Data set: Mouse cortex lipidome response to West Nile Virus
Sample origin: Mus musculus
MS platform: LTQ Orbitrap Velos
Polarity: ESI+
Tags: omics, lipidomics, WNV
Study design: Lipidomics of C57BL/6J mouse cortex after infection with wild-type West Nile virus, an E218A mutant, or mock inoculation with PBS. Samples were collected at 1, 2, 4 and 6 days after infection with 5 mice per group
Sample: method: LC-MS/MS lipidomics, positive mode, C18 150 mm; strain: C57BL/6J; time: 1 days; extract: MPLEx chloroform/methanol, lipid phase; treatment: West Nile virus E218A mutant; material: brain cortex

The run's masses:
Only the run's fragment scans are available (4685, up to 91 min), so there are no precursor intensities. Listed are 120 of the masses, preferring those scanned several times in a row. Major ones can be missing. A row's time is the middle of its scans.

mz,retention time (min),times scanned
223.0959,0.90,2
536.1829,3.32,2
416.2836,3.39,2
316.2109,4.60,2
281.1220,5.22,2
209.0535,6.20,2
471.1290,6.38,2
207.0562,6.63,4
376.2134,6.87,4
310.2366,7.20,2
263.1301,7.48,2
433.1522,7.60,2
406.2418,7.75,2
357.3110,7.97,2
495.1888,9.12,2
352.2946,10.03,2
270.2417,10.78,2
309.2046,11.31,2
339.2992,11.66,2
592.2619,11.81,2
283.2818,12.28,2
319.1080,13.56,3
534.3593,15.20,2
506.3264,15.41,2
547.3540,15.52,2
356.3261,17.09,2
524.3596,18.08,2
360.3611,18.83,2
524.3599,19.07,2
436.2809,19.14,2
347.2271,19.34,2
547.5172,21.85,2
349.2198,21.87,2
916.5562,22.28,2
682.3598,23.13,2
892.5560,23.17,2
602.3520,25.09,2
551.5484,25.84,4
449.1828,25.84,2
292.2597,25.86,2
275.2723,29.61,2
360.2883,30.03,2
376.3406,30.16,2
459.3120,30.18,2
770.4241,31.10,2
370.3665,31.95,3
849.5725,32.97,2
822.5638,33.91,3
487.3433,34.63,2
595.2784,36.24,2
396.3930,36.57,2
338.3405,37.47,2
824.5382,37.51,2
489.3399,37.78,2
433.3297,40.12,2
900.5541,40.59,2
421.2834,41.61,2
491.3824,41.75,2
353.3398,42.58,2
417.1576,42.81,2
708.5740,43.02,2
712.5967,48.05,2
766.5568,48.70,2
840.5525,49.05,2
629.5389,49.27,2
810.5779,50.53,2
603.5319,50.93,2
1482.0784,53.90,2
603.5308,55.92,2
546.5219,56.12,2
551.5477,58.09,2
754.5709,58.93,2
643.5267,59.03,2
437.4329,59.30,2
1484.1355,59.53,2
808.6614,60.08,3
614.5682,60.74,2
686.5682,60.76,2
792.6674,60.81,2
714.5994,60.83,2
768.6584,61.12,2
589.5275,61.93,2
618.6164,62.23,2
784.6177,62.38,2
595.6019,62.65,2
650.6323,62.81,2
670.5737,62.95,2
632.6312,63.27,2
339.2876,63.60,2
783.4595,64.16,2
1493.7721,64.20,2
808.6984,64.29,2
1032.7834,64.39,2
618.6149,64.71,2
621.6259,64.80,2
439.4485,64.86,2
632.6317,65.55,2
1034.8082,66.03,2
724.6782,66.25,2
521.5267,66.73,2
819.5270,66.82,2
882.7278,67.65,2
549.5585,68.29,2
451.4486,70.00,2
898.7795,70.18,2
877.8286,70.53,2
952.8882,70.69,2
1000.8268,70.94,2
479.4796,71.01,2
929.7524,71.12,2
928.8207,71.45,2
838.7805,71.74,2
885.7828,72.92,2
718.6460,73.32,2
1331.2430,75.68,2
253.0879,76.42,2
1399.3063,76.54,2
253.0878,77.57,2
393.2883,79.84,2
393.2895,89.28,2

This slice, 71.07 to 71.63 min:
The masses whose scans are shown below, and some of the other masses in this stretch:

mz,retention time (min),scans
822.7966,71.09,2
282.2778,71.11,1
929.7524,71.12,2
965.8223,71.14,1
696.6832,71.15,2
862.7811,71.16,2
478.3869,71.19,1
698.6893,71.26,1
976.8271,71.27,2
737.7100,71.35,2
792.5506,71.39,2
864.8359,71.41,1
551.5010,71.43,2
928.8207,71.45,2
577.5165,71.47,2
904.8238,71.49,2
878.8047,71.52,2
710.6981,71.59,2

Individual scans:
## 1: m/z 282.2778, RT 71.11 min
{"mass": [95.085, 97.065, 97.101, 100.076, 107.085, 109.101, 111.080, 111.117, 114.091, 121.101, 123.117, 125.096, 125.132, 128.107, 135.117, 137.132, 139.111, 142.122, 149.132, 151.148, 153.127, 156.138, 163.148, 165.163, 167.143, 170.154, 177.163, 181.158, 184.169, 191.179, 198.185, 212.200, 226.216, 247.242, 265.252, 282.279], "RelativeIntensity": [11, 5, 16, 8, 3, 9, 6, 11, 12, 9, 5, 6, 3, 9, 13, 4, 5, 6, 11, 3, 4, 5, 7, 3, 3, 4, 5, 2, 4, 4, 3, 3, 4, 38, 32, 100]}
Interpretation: A weak lead: FA 18:1 amide, C18H35NO, [M+H]+.
Fragment ions:
95.085 = C7H11+ (C11H25NO lost)
97.065 = C6H9O+ (C12H27N lost)
97.101 = C7H13+ (C11H23NO lost)
100.076 = C5H10NO+ (C13H26 lost)
107.085 = C8H11+
109.101 = C8H13+ (C10H23NO lost)
111.080 = C7H11O+ (C11H25N lost)
111.117 = C8H15+ (C10H21NO lost)
114.091 = C6H12NO+ (C12H24 lost)
121.101 = C9H13+
123.117 = C9H15+ (C9H21NO lost)
125.096 = C8H13O+ (C10H23N lost)
125.132 = C9H17+ (C9H19NO lost)
128.107 = C7H14NO+ (C11H22 lost)
135.117 = C10H15+
137.132 = C10H17+ (C8H19NO lost)
139.111 = C9H15O+ (C9H21N lost)
142.122 = C8H16NO+ (C10H20 lost)
149.132 = C11H17+
151.148 = C11H19+ (C7H17NO lost)
153.127 = C10H17O+ (C8H19N lost)
156.138 = C9H18NO+ (C9H18 lost)
165.163 = C12H21+ (C6H15NO lost)
167.143 = C11H19O+ (C7H17N lost)
170.154 = C10H20NO+ (C8H16 lost)
181.158 = C12H21O+ (C6H15N lost)
184.169 = C11H22NO+ (C7H14 lost)
198.185 = C12H24NO+ (C6H12 lost)
212.200 = C13H26NO+ (C5H10 lost)
226.216 = C14H28NO+ (C4H8 lost)
247.242 = C18H31+ (H2O + NH3 lost)
265.252 = C18H33O+ (NH3 lost)
282.279 = C18H36NO+ (precursor)

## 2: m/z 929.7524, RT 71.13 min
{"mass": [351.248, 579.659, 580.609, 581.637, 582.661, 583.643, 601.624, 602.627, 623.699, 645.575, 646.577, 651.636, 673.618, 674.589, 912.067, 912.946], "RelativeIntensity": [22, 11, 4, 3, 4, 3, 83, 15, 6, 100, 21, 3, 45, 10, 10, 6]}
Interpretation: The ion is C59H102NaO6+. This scan alone may not settle the call.

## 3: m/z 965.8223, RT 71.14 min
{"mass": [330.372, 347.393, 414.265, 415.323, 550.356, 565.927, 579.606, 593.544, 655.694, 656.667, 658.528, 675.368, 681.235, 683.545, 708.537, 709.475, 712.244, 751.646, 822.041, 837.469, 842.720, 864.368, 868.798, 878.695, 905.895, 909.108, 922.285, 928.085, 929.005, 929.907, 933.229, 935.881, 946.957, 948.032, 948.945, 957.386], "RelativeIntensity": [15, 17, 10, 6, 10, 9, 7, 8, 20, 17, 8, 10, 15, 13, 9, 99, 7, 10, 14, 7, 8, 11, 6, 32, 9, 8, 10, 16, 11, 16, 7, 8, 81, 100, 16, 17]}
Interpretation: Best ion formula, uncertain: C61H109N2O6+. This ion alone may not settle the call.

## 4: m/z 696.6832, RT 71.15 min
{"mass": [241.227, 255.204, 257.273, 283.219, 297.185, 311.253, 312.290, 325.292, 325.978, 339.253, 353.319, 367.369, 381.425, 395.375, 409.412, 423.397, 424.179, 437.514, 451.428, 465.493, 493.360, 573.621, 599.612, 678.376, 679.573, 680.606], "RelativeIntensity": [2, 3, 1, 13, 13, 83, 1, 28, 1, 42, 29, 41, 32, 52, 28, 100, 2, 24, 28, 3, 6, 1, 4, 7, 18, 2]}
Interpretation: Best ion formula, uncertain: C44H90NO4+. Some main peaks are unassigned, so the spectrum may be mixed.

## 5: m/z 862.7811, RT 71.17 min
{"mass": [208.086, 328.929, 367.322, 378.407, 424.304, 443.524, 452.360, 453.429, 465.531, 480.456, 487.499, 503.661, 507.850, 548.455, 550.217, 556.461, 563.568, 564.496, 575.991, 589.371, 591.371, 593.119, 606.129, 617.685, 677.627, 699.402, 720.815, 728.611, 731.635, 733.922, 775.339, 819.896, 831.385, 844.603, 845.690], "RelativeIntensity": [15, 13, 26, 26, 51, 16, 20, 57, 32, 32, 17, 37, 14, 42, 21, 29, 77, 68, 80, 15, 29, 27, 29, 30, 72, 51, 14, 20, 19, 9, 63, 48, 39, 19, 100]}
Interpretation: Best ion formula, uncertain: C54H104NO6+.

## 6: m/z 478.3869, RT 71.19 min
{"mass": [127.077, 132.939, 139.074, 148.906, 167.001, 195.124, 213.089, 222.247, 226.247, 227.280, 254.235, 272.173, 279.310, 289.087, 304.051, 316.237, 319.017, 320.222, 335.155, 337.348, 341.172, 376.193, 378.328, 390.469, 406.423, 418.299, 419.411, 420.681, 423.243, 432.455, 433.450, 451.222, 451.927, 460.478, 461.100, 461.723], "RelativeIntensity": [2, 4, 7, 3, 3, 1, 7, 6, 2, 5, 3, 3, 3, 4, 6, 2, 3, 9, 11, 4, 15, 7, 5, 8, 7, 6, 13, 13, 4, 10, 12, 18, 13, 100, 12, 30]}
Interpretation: Best ion formula, uncertain: C29H52NO4+.

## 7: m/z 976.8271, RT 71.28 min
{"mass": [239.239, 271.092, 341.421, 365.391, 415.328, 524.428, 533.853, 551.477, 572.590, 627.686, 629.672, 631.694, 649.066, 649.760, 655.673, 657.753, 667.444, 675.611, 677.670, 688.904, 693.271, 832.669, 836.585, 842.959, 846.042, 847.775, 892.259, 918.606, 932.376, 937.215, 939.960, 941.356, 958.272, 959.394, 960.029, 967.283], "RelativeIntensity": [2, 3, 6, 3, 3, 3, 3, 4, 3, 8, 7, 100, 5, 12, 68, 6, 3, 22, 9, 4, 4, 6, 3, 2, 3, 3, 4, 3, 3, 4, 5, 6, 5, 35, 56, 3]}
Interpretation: Best ion formula, uncertain: C63H110NO6+.

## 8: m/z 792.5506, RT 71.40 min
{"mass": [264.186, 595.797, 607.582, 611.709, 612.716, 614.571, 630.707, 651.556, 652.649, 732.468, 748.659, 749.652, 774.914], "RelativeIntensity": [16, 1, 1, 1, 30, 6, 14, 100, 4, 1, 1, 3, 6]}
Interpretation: Best ion formula, uncertain: C45H79NO8P+.

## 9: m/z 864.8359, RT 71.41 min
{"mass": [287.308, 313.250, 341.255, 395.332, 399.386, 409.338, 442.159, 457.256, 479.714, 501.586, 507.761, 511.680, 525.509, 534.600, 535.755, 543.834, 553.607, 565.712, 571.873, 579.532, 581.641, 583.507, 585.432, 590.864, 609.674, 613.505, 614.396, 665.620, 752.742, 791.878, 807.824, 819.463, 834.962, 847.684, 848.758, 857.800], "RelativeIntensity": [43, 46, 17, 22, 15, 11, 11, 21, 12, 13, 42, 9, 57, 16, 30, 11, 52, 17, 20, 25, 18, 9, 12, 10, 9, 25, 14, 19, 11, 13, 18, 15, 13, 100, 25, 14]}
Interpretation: Best ion formula, uncertain: C55H110NO5+. This scan alone may not settle the call.

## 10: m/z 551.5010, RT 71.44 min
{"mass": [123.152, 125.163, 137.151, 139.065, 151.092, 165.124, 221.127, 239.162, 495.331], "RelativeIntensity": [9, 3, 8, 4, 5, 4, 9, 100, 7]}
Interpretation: The ion is C35H67O4+. This scan alone may not settle the call.

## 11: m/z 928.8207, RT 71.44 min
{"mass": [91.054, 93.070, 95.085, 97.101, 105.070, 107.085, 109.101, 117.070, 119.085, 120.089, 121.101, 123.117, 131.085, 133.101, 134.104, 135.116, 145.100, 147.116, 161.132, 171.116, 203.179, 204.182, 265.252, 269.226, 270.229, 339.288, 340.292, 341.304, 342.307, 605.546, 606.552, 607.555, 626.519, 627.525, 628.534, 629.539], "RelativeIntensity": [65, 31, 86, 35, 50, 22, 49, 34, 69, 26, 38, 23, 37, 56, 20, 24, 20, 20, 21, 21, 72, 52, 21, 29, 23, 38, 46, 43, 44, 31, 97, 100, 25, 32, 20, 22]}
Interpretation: Best ion formula, uncertain: C59H108NO6+. The selected precursor is its M+2 isotope peak.

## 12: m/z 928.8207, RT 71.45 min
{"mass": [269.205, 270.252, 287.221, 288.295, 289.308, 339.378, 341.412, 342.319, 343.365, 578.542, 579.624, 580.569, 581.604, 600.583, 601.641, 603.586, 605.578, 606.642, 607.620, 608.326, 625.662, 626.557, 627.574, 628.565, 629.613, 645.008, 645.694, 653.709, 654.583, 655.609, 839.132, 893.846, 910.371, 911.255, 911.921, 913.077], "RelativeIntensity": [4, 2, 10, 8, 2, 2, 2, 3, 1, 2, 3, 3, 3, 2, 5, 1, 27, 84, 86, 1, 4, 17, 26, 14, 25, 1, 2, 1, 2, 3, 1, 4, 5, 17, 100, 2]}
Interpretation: Best ion formula, uncertain: C59H108NO6+. The selected precursor is its M+2 isotope peak.

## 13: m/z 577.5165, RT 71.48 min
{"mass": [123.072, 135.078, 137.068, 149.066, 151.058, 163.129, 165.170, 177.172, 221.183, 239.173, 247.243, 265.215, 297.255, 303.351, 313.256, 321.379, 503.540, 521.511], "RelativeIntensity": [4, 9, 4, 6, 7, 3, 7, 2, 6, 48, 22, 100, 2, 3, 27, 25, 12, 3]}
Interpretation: Best ion formula, uncertain: C37H69O4+.

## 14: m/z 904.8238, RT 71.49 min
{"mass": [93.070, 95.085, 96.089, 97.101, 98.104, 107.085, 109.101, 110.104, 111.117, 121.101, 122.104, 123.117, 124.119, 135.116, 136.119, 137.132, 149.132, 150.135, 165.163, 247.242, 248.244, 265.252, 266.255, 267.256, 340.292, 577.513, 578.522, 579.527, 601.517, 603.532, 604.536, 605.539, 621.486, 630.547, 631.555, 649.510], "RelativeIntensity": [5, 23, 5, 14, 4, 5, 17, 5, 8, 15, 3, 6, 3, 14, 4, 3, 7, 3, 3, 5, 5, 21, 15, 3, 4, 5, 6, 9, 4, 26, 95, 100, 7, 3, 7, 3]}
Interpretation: Best ion formula, uncertain: C57H110NO6+. This scan alone may not settle the call.

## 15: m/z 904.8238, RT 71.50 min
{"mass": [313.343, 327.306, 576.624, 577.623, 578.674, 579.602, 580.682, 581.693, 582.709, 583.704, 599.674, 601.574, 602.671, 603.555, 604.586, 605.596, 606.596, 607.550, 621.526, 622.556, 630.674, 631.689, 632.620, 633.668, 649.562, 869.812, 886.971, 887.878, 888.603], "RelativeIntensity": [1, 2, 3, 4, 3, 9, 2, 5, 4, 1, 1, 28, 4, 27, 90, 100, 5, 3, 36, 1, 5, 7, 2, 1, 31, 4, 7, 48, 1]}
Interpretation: Best ion formula, uncertain: C57H110NO6+. This scan alone may not settle the call.

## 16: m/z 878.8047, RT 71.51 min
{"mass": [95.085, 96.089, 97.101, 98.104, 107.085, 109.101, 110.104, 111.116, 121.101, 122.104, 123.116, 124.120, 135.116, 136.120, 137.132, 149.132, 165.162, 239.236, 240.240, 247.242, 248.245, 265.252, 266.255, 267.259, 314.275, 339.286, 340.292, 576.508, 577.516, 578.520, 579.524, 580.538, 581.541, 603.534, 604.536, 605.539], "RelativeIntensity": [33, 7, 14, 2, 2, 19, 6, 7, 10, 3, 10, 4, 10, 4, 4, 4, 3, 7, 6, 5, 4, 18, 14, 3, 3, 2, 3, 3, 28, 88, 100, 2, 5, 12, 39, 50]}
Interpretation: Best ion formula, uncertain: C55H106NO6+. The selected precursor is its M+2 isotope peak.

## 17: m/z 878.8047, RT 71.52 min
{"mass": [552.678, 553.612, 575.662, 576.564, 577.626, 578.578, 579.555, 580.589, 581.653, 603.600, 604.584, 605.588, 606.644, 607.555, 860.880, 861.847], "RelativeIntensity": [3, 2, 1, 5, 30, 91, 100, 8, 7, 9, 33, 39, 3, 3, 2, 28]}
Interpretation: Best ion formula, uncertain: C55H106NO6+. The selected precursor is its M+2 isotope peak.

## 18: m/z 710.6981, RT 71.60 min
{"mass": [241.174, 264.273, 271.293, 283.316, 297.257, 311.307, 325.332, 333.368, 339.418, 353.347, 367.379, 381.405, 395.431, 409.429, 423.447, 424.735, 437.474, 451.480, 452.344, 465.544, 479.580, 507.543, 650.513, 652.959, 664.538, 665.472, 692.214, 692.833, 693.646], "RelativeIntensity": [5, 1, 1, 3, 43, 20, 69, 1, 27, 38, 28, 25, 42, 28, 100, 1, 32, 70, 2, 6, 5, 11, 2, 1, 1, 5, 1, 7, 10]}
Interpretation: Best ion formula, uncertain: C45H92NO4+.

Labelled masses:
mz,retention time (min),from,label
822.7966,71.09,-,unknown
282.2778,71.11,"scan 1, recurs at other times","tentatively FA 18:1 amide, C18H35NO [M+H]+, usually a lab contaminant (perhaps background, or a peak's tail)"
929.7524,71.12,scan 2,probably C59H102NaO6+
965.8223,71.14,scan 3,tentatively C61H109N2O6+
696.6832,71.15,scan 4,tentatively C44H90NO4+ (the spectrum may be mixed)
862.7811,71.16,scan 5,tentatively C54H104NO6+
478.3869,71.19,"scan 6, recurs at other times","tentatively C29H52NO4+ (perhaps background, or a peak's tail)"
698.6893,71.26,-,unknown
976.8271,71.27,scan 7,tentatively C63H110NO6+
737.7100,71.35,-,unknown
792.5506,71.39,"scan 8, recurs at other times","tentatively C45H79NO8P+ (perhaps background, or a peak's tail)"
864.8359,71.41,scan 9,tentatively C55H110NO5+
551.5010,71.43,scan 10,probably C35H67O4+
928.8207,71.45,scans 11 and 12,perhaps an isotope peak of C59H108NO6+
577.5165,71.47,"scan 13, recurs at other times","tentatively C37H69O4+ (perhaps background, or a peak's tail)"
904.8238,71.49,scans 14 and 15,tentatively C57H110NO6+
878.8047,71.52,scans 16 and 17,perhaps an isotope peak of C55H106NO6+
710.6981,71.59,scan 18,tentatively C45H92NO4+